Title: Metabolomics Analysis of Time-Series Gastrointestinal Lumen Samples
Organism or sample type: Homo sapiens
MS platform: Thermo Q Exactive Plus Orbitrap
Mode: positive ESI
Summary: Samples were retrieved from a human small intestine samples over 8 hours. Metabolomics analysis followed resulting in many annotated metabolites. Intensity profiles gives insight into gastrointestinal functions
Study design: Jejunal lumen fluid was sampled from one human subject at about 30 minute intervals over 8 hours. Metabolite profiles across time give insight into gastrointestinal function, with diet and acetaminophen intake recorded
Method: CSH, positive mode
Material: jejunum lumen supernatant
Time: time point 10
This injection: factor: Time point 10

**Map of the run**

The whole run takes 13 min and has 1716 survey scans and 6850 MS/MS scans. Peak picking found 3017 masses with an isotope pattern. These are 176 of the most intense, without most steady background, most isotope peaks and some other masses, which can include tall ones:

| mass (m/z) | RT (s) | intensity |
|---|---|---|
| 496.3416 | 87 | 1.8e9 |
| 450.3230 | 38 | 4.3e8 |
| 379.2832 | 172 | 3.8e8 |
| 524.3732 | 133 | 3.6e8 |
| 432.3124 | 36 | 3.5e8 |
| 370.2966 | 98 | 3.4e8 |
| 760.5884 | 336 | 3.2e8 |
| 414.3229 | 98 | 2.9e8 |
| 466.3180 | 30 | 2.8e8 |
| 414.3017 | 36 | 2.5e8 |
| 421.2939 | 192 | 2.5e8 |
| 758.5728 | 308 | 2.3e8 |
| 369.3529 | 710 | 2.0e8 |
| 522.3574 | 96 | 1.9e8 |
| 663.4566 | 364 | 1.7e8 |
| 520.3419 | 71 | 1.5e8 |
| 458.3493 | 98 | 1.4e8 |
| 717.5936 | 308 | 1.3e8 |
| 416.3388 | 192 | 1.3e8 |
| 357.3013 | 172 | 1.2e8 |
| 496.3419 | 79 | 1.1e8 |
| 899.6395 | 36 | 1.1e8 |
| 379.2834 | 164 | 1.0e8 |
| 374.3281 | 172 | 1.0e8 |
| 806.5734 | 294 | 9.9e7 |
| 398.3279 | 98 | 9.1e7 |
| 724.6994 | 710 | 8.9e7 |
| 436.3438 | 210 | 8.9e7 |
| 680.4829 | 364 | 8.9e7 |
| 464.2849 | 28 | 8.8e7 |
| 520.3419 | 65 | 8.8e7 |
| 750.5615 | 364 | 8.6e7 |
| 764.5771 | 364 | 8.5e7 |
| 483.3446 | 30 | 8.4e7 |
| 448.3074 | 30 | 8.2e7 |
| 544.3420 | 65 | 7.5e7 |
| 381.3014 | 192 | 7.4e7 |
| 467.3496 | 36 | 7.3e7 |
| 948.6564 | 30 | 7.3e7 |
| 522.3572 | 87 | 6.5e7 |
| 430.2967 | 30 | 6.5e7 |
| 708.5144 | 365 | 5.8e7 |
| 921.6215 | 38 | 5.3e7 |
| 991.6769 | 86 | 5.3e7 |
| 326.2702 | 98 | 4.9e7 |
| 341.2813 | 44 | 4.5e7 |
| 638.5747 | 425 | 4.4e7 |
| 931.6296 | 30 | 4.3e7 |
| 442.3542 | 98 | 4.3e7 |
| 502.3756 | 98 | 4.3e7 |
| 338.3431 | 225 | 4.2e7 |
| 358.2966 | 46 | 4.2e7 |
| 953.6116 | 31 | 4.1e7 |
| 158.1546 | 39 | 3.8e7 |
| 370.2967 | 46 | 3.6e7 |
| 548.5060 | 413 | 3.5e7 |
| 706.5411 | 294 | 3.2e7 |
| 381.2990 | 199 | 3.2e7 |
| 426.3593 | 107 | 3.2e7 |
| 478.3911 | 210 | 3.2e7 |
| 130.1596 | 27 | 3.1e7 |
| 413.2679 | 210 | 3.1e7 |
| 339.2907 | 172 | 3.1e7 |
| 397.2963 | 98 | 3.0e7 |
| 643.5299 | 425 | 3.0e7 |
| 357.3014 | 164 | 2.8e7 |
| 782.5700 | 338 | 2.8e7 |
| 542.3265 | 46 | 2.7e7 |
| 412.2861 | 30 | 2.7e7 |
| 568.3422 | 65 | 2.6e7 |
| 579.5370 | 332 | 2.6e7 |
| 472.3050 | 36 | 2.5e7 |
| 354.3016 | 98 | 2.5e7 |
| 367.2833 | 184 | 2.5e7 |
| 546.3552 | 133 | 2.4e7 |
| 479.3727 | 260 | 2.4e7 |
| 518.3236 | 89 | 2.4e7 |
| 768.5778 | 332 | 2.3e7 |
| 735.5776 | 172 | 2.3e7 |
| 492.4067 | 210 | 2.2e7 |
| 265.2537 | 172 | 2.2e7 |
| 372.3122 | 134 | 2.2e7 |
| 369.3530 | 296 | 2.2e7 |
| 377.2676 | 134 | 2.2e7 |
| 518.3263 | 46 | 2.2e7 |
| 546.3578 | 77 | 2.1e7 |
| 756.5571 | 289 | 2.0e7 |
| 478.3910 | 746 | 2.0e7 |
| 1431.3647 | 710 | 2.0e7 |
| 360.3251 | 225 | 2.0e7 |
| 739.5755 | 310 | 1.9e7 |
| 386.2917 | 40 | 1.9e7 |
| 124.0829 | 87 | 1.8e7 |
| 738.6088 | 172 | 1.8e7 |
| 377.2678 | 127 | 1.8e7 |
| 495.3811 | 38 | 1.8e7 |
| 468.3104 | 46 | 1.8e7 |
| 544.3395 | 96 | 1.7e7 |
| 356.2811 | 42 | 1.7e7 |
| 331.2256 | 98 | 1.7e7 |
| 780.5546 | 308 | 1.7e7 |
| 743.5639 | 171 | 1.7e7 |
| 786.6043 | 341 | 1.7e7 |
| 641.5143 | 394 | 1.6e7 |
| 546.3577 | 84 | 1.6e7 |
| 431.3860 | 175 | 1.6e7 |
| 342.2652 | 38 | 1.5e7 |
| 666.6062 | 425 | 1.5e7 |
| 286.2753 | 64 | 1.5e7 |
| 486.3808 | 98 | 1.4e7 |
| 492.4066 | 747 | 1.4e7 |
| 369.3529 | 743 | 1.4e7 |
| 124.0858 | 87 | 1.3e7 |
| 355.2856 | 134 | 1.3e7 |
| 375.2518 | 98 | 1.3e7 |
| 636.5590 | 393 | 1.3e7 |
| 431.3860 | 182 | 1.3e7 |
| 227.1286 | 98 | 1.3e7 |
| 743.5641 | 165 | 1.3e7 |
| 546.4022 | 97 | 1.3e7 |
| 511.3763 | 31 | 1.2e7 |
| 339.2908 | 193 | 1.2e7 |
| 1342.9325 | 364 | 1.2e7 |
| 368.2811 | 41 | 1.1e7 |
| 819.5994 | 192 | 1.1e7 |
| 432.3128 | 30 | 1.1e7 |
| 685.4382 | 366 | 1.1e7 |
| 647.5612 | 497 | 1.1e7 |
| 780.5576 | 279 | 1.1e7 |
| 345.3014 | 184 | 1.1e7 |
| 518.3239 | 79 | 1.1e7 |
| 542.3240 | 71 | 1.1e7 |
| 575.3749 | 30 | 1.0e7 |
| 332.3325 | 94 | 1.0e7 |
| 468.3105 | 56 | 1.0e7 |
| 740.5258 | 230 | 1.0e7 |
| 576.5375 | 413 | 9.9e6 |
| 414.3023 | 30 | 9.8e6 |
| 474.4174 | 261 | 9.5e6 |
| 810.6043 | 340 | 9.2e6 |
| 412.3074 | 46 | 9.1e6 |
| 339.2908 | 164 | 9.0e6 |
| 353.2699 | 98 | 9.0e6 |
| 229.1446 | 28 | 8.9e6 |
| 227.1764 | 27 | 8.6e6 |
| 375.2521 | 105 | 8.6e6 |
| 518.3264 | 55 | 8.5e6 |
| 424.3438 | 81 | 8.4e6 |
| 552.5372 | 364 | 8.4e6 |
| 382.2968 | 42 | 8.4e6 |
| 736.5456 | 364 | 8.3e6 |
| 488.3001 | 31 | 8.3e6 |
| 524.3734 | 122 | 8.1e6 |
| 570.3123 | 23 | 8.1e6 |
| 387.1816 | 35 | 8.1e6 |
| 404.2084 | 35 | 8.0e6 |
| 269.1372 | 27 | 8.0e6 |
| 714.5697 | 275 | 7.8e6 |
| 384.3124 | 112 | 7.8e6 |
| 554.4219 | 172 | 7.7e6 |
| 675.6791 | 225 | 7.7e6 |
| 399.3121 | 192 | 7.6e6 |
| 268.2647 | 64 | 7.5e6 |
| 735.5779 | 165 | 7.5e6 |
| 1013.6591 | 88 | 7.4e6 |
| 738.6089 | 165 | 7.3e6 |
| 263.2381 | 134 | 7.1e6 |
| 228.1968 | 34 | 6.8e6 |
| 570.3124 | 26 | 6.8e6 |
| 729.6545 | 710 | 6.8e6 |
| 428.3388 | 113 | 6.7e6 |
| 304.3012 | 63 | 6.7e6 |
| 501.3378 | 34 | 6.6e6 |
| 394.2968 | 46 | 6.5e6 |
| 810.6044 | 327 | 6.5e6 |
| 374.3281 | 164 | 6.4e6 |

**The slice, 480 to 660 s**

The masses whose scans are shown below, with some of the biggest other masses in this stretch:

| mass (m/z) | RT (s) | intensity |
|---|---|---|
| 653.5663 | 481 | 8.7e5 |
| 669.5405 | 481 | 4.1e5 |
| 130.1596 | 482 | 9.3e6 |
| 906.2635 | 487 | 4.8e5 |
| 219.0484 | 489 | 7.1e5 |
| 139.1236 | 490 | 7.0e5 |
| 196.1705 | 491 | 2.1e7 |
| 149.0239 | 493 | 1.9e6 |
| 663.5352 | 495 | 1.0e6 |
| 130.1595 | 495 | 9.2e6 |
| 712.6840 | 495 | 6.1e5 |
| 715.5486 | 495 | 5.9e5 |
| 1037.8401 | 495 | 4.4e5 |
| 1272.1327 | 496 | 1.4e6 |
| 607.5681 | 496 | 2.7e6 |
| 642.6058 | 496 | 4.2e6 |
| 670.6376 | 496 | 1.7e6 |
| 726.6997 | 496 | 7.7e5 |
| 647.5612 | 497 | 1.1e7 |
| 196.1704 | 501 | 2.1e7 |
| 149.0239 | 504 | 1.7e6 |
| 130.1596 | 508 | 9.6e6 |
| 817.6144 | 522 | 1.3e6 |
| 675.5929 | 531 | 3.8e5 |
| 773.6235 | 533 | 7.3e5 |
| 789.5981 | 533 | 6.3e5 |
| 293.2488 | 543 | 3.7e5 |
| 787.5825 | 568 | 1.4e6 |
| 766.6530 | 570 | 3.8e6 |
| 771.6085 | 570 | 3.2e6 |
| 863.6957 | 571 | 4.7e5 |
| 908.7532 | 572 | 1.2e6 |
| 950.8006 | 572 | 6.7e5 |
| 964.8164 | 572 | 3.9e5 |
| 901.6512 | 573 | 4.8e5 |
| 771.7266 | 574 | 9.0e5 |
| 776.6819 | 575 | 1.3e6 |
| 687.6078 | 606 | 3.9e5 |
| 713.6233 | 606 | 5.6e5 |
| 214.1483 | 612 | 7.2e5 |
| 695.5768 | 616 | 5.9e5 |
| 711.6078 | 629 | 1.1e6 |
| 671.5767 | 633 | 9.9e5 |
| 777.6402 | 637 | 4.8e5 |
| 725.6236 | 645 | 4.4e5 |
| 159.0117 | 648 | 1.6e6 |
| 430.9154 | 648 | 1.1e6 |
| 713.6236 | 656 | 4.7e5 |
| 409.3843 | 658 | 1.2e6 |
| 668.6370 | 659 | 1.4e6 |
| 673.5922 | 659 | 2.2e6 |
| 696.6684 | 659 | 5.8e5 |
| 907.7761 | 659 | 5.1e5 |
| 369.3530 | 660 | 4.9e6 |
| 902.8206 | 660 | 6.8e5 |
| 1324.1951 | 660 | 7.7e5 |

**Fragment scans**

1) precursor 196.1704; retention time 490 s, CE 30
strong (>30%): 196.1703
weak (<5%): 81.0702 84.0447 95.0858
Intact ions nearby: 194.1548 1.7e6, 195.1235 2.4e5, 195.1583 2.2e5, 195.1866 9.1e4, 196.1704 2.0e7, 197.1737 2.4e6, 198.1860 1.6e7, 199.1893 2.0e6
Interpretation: Ion formula C12H22NO+; adduct and structure open. Confidence 1.00.
Peaks: 81.0702 = C6H9+ | 84.0447 = C4H6NO+ | 95.0858 = C7H11+ | 196.1703 = precursor

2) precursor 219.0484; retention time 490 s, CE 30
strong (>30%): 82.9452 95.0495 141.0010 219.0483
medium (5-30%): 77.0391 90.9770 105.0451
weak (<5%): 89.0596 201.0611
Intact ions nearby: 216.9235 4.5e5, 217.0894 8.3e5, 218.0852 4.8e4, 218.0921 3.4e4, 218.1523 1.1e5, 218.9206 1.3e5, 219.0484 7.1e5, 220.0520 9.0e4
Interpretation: [M+H]+ of C12H10O2S: Diphenylsulfone, O=S(=O)(c1ccccc1)c1ccccc1. Confidence 0.91.
Peaks: 77.0391 = C6H5+ phenyl | 95.0495 = C6H7O+ | 141.0010 = C6H5O2S+ from *S(=O)(=O)c1ccccc1 | 219.0483 = precursor
Candidates for C12H10O2S [M+H]+, with the chance of each: 0.91 Diphenylsulfone, O=S(=O)(c1ccccc1)c1ccccc1 | 0.09 none of these

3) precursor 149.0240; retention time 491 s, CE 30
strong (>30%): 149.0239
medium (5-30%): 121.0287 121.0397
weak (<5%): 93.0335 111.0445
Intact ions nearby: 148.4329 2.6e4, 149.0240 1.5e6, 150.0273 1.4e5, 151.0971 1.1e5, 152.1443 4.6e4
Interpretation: Ion formula C8H5O3+; adduct and structure open. May be an in-source fragment. Confidence 1.00.
Peaks: 93.0335 = C6H5O+ loss of C2O2 | 121.0287 = C7H5O2+ loss of CO | 149.0239 = precursor

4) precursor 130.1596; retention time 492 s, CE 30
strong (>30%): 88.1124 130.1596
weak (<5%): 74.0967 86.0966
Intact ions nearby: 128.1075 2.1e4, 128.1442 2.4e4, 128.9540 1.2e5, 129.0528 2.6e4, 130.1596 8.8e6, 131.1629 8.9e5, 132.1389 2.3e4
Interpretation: Ion formula C8H20N+; adduct and structure open. Confidence 1.00.
Peaks: 74.0967 = C4H12N+ loss of C4H8 | 88.1124 = C5H14N+ loss of C3H6 | 130.1596 = precursor

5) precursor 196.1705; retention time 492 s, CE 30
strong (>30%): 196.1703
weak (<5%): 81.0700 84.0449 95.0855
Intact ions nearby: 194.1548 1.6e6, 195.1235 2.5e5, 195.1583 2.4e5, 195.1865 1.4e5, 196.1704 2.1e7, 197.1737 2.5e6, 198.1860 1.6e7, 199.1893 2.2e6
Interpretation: Ion formula C12H22NO+; adduct and structure open. Confidence 1.00.
Peaks: 81.0700 = C6H9+ | 84.0449 = C4H6NO+ | 95.0855 = C7H11+ | 196.1703 = precursor

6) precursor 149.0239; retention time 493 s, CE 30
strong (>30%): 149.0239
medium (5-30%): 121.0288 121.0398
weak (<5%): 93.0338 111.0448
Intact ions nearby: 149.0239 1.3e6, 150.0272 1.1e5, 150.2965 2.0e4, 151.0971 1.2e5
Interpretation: Ion formula C8H5O3+; adduct and structure open. May be an in-source fragment. Confidence 1.00.
Peaks: 93.0338 = C6H5O+ loss of C2O2 | 121.0288 = C7H5O2+ loss of CO | 149.0239 = precursor

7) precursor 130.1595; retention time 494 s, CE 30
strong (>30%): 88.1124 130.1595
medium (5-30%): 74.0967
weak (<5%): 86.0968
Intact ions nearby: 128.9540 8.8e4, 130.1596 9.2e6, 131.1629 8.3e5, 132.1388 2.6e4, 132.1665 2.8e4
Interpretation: Ion formula C8H20N+; adduct and structure open. Confidence 1.00.
Peaks: 74.0967 = C4H12N+ loss of C4H8 | 88.1124 = C5H14N+ loss of C3H6 | 130.1595 = precursor

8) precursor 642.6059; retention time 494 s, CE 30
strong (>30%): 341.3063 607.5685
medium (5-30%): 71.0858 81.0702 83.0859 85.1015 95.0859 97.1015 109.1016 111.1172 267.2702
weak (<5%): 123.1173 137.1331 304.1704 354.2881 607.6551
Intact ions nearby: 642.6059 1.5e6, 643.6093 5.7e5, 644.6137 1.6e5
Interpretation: [M+NH4]+ of DG 18:0_18:0, C39H76O5 (rule-based lipid annotation). The spectrum gives chain length, not branching or attachment site.
Peaks: 71.0858 = C5H11+ | 81.0702 = C6H9+ | 83.0859 = C6H11+ | 85.1015 = C6H13+ | 95.0859 = C7H11+ | 97.1015 = C7H13+ | 109.1016 = C8H13+ | 111.1172 = C8H15+ | 123.1173 = C9H15+ | 267.2702 = C18H35O+ | 341.3063 = C21H41O3+ | 607.5685 = C39H75O4+ loss of H2O + NH3

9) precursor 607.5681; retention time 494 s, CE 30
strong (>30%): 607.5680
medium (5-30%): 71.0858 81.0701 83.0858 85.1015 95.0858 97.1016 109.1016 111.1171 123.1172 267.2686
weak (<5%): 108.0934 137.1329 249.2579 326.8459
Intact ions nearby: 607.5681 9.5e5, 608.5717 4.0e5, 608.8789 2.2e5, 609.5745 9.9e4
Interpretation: Comes out with scan 8, and together they fit one molecule, C39H76O5, as [M+NH4]+ there and [M+H-H2O]+ here. So this ion is probably C39H75O4+.
Peaks: 71.0858 = C5H11+ | 81.0701 = C6H9+ | 83.0858 = C6H11+ | 85.1015 = C6H13+ | 95.0858 = C7H11+ | 97.1016 = C7H13+ | 109.1016 = C8H13+ | 111.1171 = C8H15+ | 123.1172 = C9H15+ | 137.1329 = C10H17+ | 267.2686 = C18H35O+ | 607.5680 = precursor

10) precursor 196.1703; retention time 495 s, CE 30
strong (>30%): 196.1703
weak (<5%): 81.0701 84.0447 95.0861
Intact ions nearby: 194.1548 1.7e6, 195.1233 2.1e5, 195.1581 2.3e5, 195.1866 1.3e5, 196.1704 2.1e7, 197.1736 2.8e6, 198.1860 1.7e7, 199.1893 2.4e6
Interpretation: Ion formula C12H22NO+; adduct and structure open. Confidence 1.00.
Peaks: 81.0701 = C6H9+ | 84.0447 = C4H6NO+ | 95.0861 = C7H11+ | 196.1703 = precursor

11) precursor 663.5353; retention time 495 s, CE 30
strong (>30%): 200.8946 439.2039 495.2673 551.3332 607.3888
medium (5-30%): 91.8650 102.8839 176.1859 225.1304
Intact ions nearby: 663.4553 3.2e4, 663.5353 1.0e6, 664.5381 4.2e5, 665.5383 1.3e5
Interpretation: Ion formula C39H76KO5+; adduct and structure open. This ion alone may not settle the call. Much of the strong signal is not assigned to this ion.

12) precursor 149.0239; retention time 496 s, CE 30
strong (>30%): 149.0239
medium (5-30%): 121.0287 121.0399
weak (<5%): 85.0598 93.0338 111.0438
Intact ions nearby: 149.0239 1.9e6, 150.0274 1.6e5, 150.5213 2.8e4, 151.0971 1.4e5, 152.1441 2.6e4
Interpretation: Ion formula C8H5O3+; adduct and structure open. May be an in-source fragment. Confidence 1.00.
Peaks: 93.0338 = C6H5O+ loss of C2O2 | 121.0287 = C7H5O2+ loss of CO | 149.0239 = precursor

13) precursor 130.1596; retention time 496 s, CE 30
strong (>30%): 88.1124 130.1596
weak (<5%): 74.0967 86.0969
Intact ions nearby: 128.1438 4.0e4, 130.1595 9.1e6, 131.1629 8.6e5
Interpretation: Ion formula C8H20N+; adduct and structure open. Confidence 1.00.
Peaks: 74.0967 = C4H12N+ loss of C4H8 | 88.1124 = C5H14N+ loss of C3H6 | 130.1596 = precursor

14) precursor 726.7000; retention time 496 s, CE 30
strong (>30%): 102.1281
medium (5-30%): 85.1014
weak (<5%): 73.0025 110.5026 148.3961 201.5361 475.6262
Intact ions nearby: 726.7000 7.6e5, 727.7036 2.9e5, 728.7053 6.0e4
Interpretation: Best ion formula, uncertain: C45H92NO5+. Confidence 0.68.
Peaks: 85.1014 = C6H13+

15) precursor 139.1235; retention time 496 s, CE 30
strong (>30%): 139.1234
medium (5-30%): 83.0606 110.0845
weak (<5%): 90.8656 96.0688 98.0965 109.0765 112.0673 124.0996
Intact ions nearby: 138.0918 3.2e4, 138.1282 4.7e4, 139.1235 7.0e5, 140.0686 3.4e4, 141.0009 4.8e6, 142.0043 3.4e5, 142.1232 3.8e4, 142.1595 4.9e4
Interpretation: Ion formula C8H15N2+; adduct and structure open. Confidence 1.00.
Peaks: 83.0606 = C4H7N2+ loss of C4H8 | 98.0965 = C6H12N+ loss of C2H3N | 109.0765 = C6H9N2+ loss of C2H6 | 139.1234 = precursor
Candidates, with the chance of each: 0.20 C4mim, CCCCn1cc[n+](C)c1 as [M]+ | 0.09 5-butan-2-yl-2-methyl-1H-imidazole, CCC(C)c1cnc(C)[nH]1 as [M+H]+ | 0.05 5-butan-2-yl-1-methylimidazole, CCC(C)c1cncn1C as [M+H]+ | 0.66 none of these

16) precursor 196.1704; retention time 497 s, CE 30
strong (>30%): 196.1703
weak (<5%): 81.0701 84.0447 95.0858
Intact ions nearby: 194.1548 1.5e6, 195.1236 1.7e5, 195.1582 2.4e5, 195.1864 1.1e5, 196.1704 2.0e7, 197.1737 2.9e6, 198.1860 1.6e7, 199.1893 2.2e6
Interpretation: Ion formula C12H22NO+; adduct and structure open. Confidence 1.00.
Peaks: 81.0701 = C6H9+ | 84.0447 = C4H6NO+ | 95.0858 = C7H11+ | 196.1703 = precursor

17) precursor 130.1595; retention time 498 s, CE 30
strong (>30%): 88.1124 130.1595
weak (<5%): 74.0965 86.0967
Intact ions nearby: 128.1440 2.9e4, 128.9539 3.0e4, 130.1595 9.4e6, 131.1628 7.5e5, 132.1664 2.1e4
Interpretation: Ion formula C8H20N+; adduct and structure open. Confidence 1.00. Likely class: Organonitrogen compounds.
Peaks: 74.0965 = C4H12N+ loss of C4H8 | 88.1124 = C5H14N+ loss of C3H6 | 130.1595 = precursor

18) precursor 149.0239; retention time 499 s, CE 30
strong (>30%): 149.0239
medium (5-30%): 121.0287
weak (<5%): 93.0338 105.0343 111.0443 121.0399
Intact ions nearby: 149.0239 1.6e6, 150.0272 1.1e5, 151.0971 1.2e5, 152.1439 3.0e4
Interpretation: Ion formula C8H5O3+; adduct and structure open. May be an in-source fragment. Confidence 1.00.
Peaks: 93.0338 = C6H5O+ loss of C2O2 | 105.0343 = C7H5O+ loss of CO2 | 121.0287 = C7H5O2+ loss of CO | 149.0239 = precursor

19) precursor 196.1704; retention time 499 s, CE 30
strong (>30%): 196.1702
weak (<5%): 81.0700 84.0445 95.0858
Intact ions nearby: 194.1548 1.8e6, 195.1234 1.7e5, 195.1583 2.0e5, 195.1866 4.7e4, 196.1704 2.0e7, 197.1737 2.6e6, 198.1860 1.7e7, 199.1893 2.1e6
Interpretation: Ion formula C12H22NO+; adduct and structure open. Confidence 1.00.
Peaks: 81.0700 = C6H9+ | 84.0445 = C4H6NO+ | 95.0858 = C7H11+ | 196.1702 = precursor

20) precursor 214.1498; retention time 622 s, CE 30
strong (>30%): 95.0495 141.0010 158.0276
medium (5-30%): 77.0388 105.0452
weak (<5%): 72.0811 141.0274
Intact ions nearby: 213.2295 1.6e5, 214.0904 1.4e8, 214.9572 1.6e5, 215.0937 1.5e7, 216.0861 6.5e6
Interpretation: Unknown. The spectrum may be mixed.

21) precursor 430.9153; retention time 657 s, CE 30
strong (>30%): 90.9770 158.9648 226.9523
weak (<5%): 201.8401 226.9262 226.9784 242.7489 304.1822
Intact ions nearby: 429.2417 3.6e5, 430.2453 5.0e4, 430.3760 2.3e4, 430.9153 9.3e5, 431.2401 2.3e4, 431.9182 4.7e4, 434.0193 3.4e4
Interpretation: Reads as salt cluster ion. Confidence 0.84.

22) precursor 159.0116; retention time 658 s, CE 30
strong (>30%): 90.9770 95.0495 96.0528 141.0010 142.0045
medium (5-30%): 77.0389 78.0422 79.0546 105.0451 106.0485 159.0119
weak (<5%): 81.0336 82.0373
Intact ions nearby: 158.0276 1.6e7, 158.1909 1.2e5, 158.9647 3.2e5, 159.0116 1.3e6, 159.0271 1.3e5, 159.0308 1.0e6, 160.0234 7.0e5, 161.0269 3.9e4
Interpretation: Ion formula C6H7O3S+; adduct and structure open. Much of the strong signal is not assigned to this ion. The spectrum may be mixed.

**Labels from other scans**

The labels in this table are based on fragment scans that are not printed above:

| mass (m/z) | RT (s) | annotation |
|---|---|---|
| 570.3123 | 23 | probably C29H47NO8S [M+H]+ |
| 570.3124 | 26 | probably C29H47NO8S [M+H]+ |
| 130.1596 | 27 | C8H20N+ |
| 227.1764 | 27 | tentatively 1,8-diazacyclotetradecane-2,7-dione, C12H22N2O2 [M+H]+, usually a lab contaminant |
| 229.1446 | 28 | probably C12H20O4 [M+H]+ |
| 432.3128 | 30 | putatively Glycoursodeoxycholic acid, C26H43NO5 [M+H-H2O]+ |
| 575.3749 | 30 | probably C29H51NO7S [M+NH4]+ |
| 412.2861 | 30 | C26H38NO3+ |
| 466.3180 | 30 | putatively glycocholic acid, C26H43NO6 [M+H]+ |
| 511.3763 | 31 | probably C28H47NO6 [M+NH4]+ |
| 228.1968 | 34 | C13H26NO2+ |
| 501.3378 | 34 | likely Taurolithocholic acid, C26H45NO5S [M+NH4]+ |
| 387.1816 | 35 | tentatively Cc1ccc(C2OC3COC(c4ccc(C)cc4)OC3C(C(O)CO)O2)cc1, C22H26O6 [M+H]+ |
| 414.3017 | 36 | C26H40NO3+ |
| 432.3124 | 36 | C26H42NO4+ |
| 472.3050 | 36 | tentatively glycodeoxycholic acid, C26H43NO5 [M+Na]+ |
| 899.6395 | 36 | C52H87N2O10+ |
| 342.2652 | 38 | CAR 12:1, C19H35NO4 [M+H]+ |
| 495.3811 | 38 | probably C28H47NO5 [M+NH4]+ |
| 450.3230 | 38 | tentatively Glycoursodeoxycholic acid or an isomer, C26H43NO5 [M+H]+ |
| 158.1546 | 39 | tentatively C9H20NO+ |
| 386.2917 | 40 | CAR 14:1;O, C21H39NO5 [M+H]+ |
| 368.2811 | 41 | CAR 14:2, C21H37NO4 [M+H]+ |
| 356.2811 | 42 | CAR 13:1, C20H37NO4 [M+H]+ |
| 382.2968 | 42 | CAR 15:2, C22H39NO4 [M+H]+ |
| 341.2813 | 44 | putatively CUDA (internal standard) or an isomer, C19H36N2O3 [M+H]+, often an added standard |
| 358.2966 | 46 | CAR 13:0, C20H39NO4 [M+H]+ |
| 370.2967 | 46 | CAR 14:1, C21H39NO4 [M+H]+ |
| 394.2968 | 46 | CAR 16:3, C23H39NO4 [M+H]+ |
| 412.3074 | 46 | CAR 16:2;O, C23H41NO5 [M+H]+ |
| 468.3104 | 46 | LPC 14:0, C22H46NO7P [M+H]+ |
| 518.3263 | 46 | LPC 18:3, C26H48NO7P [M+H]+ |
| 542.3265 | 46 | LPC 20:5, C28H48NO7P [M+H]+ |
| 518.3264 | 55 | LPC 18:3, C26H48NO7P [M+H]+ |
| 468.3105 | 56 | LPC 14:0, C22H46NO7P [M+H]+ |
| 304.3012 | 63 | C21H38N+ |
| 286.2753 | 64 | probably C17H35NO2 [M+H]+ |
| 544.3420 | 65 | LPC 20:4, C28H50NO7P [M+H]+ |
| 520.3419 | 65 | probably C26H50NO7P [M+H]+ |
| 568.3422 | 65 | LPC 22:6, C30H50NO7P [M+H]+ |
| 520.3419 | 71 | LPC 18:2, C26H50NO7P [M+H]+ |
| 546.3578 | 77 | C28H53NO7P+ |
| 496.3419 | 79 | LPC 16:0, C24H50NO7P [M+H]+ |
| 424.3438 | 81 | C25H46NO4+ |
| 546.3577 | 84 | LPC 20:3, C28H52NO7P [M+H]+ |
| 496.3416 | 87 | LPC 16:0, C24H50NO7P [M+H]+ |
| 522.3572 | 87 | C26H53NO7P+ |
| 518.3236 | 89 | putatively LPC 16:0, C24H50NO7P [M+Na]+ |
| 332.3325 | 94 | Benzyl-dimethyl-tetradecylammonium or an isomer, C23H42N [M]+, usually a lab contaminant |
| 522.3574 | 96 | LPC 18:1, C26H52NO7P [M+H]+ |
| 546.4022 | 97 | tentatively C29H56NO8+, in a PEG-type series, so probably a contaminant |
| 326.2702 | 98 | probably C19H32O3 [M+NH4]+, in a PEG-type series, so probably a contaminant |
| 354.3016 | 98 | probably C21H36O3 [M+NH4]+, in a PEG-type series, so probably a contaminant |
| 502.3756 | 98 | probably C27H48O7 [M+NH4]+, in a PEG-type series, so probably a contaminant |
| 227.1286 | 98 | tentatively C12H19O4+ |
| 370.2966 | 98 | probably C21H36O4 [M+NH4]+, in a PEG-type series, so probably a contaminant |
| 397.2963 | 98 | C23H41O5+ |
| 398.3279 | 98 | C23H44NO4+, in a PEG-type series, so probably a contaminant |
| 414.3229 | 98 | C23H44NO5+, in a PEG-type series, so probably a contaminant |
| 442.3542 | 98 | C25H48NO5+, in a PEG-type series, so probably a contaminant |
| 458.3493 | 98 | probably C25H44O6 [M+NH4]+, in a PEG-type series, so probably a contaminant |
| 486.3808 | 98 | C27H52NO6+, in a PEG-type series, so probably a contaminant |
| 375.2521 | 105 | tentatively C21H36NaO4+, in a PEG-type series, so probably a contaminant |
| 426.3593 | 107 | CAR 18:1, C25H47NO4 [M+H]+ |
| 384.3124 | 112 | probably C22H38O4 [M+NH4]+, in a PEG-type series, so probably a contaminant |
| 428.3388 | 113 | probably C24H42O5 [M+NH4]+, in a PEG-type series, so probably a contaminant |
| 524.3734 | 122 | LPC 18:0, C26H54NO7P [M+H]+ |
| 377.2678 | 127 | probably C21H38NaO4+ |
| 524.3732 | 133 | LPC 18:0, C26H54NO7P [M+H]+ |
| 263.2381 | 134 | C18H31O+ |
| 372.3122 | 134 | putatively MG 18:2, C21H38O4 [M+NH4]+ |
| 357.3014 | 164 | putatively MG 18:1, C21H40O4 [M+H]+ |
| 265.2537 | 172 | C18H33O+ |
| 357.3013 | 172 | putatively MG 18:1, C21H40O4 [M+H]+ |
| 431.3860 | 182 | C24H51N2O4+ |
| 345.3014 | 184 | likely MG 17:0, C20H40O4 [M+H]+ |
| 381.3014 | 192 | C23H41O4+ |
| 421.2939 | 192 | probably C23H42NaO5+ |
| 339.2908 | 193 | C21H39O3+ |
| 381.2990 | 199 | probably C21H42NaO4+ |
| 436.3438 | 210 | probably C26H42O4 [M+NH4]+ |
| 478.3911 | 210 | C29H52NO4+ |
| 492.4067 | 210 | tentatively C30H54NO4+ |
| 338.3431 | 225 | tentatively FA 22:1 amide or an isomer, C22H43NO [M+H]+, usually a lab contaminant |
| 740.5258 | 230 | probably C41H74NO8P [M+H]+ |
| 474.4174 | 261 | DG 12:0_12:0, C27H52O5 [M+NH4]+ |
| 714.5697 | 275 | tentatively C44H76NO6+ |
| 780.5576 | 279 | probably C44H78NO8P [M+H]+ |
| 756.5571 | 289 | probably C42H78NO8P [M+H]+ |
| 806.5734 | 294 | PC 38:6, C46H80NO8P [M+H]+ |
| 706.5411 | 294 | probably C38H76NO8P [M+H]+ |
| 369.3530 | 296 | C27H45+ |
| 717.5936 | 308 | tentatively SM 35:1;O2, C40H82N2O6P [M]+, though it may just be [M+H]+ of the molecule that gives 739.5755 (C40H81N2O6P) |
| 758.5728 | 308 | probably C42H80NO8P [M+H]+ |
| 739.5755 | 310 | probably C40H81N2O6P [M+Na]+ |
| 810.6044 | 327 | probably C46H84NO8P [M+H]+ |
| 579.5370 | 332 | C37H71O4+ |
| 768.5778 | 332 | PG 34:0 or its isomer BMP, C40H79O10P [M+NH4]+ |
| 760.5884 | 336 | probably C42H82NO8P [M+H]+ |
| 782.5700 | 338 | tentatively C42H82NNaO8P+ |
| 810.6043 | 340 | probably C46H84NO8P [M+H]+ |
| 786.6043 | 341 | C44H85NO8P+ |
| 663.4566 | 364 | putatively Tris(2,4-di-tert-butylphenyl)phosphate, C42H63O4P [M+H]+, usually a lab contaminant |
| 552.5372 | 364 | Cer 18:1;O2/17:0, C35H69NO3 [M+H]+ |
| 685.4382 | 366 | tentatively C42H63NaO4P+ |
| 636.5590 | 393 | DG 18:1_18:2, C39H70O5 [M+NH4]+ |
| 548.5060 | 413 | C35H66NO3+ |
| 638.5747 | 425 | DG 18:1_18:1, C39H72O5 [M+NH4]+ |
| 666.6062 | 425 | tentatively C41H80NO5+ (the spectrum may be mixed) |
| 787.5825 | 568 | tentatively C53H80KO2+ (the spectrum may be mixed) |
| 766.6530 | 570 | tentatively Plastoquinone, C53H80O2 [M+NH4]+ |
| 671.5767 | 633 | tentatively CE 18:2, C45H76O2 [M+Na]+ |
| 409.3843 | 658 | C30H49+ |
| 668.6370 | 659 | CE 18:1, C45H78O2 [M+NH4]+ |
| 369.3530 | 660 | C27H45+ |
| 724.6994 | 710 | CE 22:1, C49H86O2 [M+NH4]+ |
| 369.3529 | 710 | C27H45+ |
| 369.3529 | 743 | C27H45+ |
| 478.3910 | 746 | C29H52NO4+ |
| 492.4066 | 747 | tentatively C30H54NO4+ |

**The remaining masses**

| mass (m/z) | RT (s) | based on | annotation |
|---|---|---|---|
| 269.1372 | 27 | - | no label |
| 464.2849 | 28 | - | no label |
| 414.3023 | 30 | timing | probably [M+H-2H2O]+ of the molecule that gives 432.3128 (putatively Glycoursodeoxycholic acid) |
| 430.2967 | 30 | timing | probably [M+H-2H2O]+ of the molecule that gives 466.3180 (putatively glycocholic acid) |
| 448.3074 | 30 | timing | probably [M+H-H2O]+ of the molecule that gives 466.3180 (putatively glycocholic acid) |
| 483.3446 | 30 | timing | probably [M+NH4]+ of the molecule that gives 466.3180 (putatively glycocholic acid) |
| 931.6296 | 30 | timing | probably [2M+H]+ of the molecule that gives 466.3180 (putatively glycocholic acid) |
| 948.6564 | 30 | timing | probably [2M+NH4]+ of the molecule that gives 466.3180 (putatively glycocholic acid) |
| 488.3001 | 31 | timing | probably [M+Na]+ of the molecule that gives 466.3180 (putatively glycocholic acid) |
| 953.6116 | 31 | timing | probably [2M+Na]+ of the molecule that gives 466.3180 (putatively glycocholic acid) |
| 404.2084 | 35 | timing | probably [M+NH4]+ of the molecule that gives 387.1816 (C22H26O6) |
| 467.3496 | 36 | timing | probably [M+NH4]+ of the molecule that gives 472.3050 (tentatively glycodeoxycholic acid) |
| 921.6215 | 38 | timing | probably [2M+Na]+ of the molecule that gives 450.3230 (tentatively Glycoursodeoxycholic acid or an isomer) |
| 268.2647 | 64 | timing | probably [M+H-H2O]+ of the molecule that gives 286.2753 (C17H35NO2) |
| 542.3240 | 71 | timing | probably [M+Na]+ of the molecule that gives 520.3419 (LPC 18:2) |
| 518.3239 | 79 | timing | probably [M+Na]+ of the molecule that gives 496.3419 (LPC 16:0) |
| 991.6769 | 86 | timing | probably [2M+H]+ of the molecule that gives 496.3416 (LPC 16:0) |
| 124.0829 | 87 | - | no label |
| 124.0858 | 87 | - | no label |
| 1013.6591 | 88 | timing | probably [2M+Na]+ of the molecule that gives 496.3416 (LPC 16:0) |
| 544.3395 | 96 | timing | probably [M+Na]+ of the molecule that gives 522.3574 (LPC 18:1) |
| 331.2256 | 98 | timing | probably [M+Na]+ of the molecule that gives 326.2702 (C19H32O3), in a PEG-type series, so probably a contaminant |
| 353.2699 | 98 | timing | probably [M+H]+ of the molecule that gives 370.2966 (C21H36O4), in a PEG-type series, so probably a contaminant |
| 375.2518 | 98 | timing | probably [M+Na]+ of the molecule that gives 370.2966 (C21H36O4), in a PEG-type series, so probably a contaminant |
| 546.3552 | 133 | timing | probably [M+Na]+ of the molecule that gives 524.3732 (LPC 18:0) |
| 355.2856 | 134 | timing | probably [M+H]+ of the molecule that gives 372.3122 (putatively MG 18:2) |
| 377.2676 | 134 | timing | probably [M+Na]+ of the molecule that gives 372.3122 (putatively MG 18:2) |
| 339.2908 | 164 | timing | probably [M+H-H2O]+ of the molecule that gives 357.3014 (putatively MG 18:1) |
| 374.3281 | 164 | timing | probably [M+NH4]+ of the molecule that gives 357.3014 (putatively MG 18:1) |
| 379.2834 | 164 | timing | probably [M+Na]+ of the molecule that gives 357.3014 (putatively MG 18:1) |
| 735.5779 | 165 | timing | probably [2M+Na]+ of the molecule that gives 357.3014 (putatively MG 18:1) |
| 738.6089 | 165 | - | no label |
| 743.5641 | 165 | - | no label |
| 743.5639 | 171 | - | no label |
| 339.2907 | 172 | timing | probably [M+H-H2O]+ of the molecule that gives 357.3013 (putatively MG 18:1) |
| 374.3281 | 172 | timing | probably [M+NH4]+ of the molecule that gives 357.3013 (putatively MG 18:1) |
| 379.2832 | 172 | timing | probably [M+Na]+ of the molecule that gives 357.3013 (putatively MG 18:1) |
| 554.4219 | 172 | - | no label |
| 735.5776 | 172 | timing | probably [2M+Na]+ of the molecule that gives 357.3013 (putatively MG 18:1) |
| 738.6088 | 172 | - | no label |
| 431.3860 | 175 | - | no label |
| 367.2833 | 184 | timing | probably [M+Na]+ of the molecule that gives 345.3014 (likely MG 17:0) |
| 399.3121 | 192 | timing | probably [M+H]+ of the molecule that gives 421.2939 (C23H42O5) |
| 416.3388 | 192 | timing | probably [M+NH4]+ of the molecule that gives 421.2939 (C23H42O5) |
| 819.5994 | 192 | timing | probably [2M+Na]+ of the molecule that gives 421.2939 (C23H42O5) |
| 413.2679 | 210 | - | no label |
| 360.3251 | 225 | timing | probably [M+Na]+ of the molecule that gives 338.3431 (tentatively FA 22:1 amide or an isomer), usually a lab contaminant |
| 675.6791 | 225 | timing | probably [2M+H]+ of the molecule that gives 338.3431 (tentatively FA 22:1 amide or an isomer), usually a lab contaminant |
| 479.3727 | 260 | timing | probably [M+Na]+ of the molecule that gives 474.4174 (DG 12:0_12:0) |
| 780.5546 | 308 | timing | probably [M+Na]+ of the molecule that gives 758.5728 (C42H80NO8P) |
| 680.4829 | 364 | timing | probably [M+NH4]+ of the molecule that gives 663.4566 (putatively Tris(2,4-di-tert-butylphenyl)phosphate), usually a lab contaminant |
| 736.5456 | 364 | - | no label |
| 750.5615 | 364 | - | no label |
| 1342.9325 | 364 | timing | probably [2M+NH4]+ of the molecule that gives 663.4566 (putatively Tris(2,4-di-tert-butylphenyl)phosphate), usually a lab contaminant |
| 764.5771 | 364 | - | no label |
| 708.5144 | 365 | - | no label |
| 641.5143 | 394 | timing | probably [M+Na]+ of the molecule that gives 636.5590 (DG 18:1_18:2) |
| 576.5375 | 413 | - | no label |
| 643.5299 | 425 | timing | probably [M+Na]+ of the molecule that gives 638.5747 (DG 18:1_18:1) |
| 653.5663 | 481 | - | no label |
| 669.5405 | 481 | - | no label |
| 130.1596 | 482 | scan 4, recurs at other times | C8H20N+ (perhaps background, or a peak's tail) |
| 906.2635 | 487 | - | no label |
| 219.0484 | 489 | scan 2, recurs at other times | Diphenylsulfone, C12H10O2S [M+H]+, usually a lab contaminant (perhaps background, or a peak's tail) |
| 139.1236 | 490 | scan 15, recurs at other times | C8H15N2+ (perhaps background, or a peak's tail) |
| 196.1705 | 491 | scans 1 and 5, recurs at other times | C12H22NO+ (perhaps background, or a peak's tail) |
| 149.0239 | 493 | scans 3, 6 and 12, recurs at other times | C8H5O3+ (perhaps background, or a peak's tail) |
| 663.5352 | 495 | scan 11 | probably C39H76KO5+ (the spectrum may be mixed) |
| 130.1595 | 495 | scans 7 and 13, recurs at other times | C8H20N+ (perhaps background, or a peak's tail) |
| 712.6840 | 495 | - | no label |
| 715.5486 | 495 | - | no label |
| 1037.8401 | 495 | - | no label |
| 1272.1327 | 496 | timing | probably [2M+Na]+ of the molecule that gives 642.6058 (DG 18:0_18:0) |
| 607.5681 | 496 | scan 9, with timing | probably [M+H-H2O]+ of the molecule that gives 642.6058 (DG 18:0_18:0) |
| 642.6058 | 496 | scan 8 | DG 18:0_18:0, C39H76O5 [M+NH4]+ |
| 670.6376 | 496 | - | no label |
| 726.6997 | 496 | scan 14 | tentatively C45H92NO5+ |
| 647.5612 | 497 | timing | probably [M+Na]+ of the molecule that gives 642.6058 (DG 18:0_18:0) |
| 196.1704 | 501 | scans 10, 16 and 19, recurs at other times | C12H22NO+ (perhaps background, or a peak's tail) |
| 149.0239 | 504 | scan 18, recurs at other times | C8H5O3+ (perhaps background, or a peak's tail) |
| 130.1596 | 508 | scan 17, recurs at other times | C8H20N+ (perhaps background, or a peak's tail) |
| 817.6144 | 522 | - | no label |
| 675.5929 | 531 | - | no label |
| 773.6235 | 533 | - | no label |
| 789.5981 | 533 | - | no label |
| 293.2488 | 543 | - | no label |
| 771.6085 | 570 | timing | probably [M+Na]+ of the molecule that gives 766.6530 (tentatively Plastoquinone) |
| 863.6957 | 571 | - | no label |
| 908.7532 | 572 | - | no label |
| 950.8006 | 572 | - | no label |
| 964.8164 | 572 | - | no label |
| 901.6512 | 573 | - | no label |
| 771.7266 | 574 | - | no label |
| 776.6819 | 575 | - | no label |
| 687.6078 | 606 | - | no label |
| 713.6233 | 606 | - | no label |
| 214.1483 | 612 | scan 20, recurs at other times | no label (perhaps background, or a peak's tail) |
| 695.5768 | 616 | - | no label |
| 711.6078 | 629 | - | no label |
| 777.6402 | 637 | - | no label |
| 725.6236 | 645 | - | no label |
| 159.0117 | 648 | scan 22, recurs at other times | probably C6H7O3S+ (the spectrum may be mixed) (perhaps background, or a peak's tail) |
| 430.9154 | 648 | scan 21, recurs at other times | probably a salt cluster ion (perhaps background, or a peak's tail) |
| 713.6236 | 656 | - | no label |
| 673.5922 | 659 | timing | probably [M+Na]+ of the molecule that gives 668.6370 (CE 18:1) |
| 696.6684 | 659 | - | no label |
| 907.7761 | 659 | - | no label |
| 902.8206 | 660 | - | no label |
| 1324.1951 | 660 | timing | probably [2M+Na]+ of the molecule that gives 668.6370 (CE 18:1) |
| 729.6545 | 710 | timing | probably [M+Na]+ of the molecule that gives 724.6994 (CE 22:1) |
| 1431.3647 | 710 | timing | probably [2M+NH4]+ of the molecule that gives 724.6994 (CE 22:1) |

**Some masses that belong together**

- At 30 s, 2 masses probably come from one molecule, putatively Glycoursodeoxycholic acid (C26H43NO5): 432.3128 [M+H-H2O]+ and 414.3023 [M+H-2H2O]+.
- At 30 s, 8 masses probably come from one molecule, putatively glycocholic acid (C26H43NO6): 466.3180 [M+H]+, 488.3001 [M+Na]+, 483.3446 [M+NH4]+, 448.3074 [M+H-H2O]+, 430.2967 [M+H-2H2O]+, 931.6296 [2M+H]+, 953.6116 [2M+Na]+ and 948.6564 [2M+NH4]+.
- At 35 s, 2 masses probably come from one molecule, tentatively Cc1ccc(C2OC3COC(c4ccc(C)cc4)OC3C(C(O)CO)O2)cc1 (C22H26O6): 387.1816 [M+H]+ and 404.2084 [M+NH4]+.
- At 36 s, 2 masses probably come from one molecule, tentatively glycodeoxycholic acid (C26H43NO5): 472.3050 [M+Na]+ and 467.3496 [M+NH4]+.
- At 38 s, 2 masses probably come from one molecule, tentatively Glycoursodeoxycholic acid or an isomer (C26H43NO5): 450.3230 [M+H]+ and 921.6215 [2M+Na]+.
- At 64 s, 2 masses probably come from one molecule, C17H35NO2: 286.2753 [M+H]+ and 268.2647 [M+H-H2O]+.
- At 71 s, 2 masses probably come from one molecule, LPC 18:2 (C26H50NO7P): 520.3419 [M+H]+ and 542.3240 [M+Na]+.
- At 79 s, 2 masses probably come from one molecule, LPC 16:0 (C24H50NO7P): 496.3419 [M+H]+ and 518.3239 [M+Na]+.
- At 87 s, 3 masses probably come from one molecule, LPC 16:0 (C24H50NO7P): 496.3416 [M+H]+, 991.6769 [2M+H]+ and 1013.6591 [2M+Na]+.
- At 96 s, 2 masses probably come from one molecule, LPC 18:1 (C26H52NO7P): 522.3574 [M+H]+ and 544.3395 [M+Na]+.
- At 98 s, 2 masses probably come from one molecule, C19H32O3, in a PEG-type series, so probably a contaminant: 326.2702 [M+NH4]+ and 331.2256 [M+Na]+.
- At 98 s, 3 masses probably come from one molecule, C21H36O4, in a PEG-type series, so probably a contaminant: 370.2966 [M+NH4]+, 353.2699 [M+H]+ and 375.2518 [M+Na]+.
- At 133 s, 2 masses probably come from one molecule, LPC 18:0 (C26H54NO7P): 524.3732 [M+H]+ and 546.3552 [M+Na]+.
- At 134 s, 3 masses probably come from one molecule, putatively MG 18:2 (C21H38O4): 372.3122 [M+NH4]+, 355.2856 [M+H]+ and 377.2676 [M+Na]+.
- At 164 s, 5 masses probably come from one molecule, putatively MG 18:1 (C21H40O4): 357.3014 [M+H]+, 379.2834 [M+Na]+, 374.3281 [M+NH4]+, 339.2908 [M+H-H2O]+ and 735.5779 [2M+Na]+.
- At 172 s, 5 masses probably come from one molecule, putatively MG 18:1 (C21H40O4): 357.3013 [M+H]+, 379.2832 [M+Na]+, 374.3281 [M+NH4]+, 339.2907 [M+H-H2O]+ and 735.5776 [2M+Na]+.
- At 184 s, 2 masses probably come from one molecule, likely MG 17:0 (C20H40O4): 345.3014 [M+H]+ and 367.2833 [M+Na]+.
- At 192 s, 4 masses probably come from one molecule, C23H42O5: 421.2939 [M+Na]+, 399.3121 [M+H]+, 416.3388 [M+NH4]+ and 819.5994 [2M+Na]+.
- At 225 s, 3 masses probably come from one molecule, tentatively FA 22:1 amide or an isomer (C22H43NO), usually a lab contaminant: 338.3431 [M+H]+, 360.3251 [M+Na]+ and 675.6791 [2M+H]+.
- At 261 s, 2 masses probably come from one molecule, DG 12:0_12:0 (C27H52O5): 474.4174 [M+NH4]+ and 479.3727 [M+Na]+.
- At 308 s, 2 masses probably come from one molecule, C42H80NO8P: 758.5728 [M+H]+ and 780.5546 [M+Na]+.
- At 364 s, 3 masses probably come from one molecule, putatively Tris(2,4-di-tert-butylphenyl)phosphate (C42H63O4P), usually a lab contaminant: 663.4566 [M+H]+, 680.4829 [M+NH4]+ and 1342.9325 [2M+NH4]+.
- At 393 s, 2 masses probably come from one molecule, DG 18:1_18:2 (C39H70O5): 636.5590 [M+NH4]+ and 641.5143 [M+Na]+.
- At 425 s, 2 masses probably come from one molecule, DG 18:1_18:1 (C39H72O5): 638.5747 [M+NH4]+ and 643.5299 [M+Na]+.
- At 496 s, 4 masses probably come from one molecule, DG 18:0_18:0 (C39H76O5): 642.6058 [M+NH4]+, 647.5612 [M+Na]+, 607.5681 [M+H-H2O]+ and 1272.1327 [2M+Na]+.
- At 570 s, 2 masses probably come from one molecule, tentatively Plastoquinone (C53H80O2): 766.6530 [M+NH4]+ and 771.6085 [M+Na]+.
- At 659 s, 3 masses probably come from one molecule, CE 18:1 (C45H78O2): 668.6370 [M+NH4]+, 673.5922 [M+Na]+ and 1324.1951 [2M+Na]+.
- At 710 s, 3 masses probably come from one molecule, CE 22:1 (C49H86O2): 724.6994 [M+NH4]+, 729.6545 [M+Na]+ and 1431.3647 [2M+NH4]+.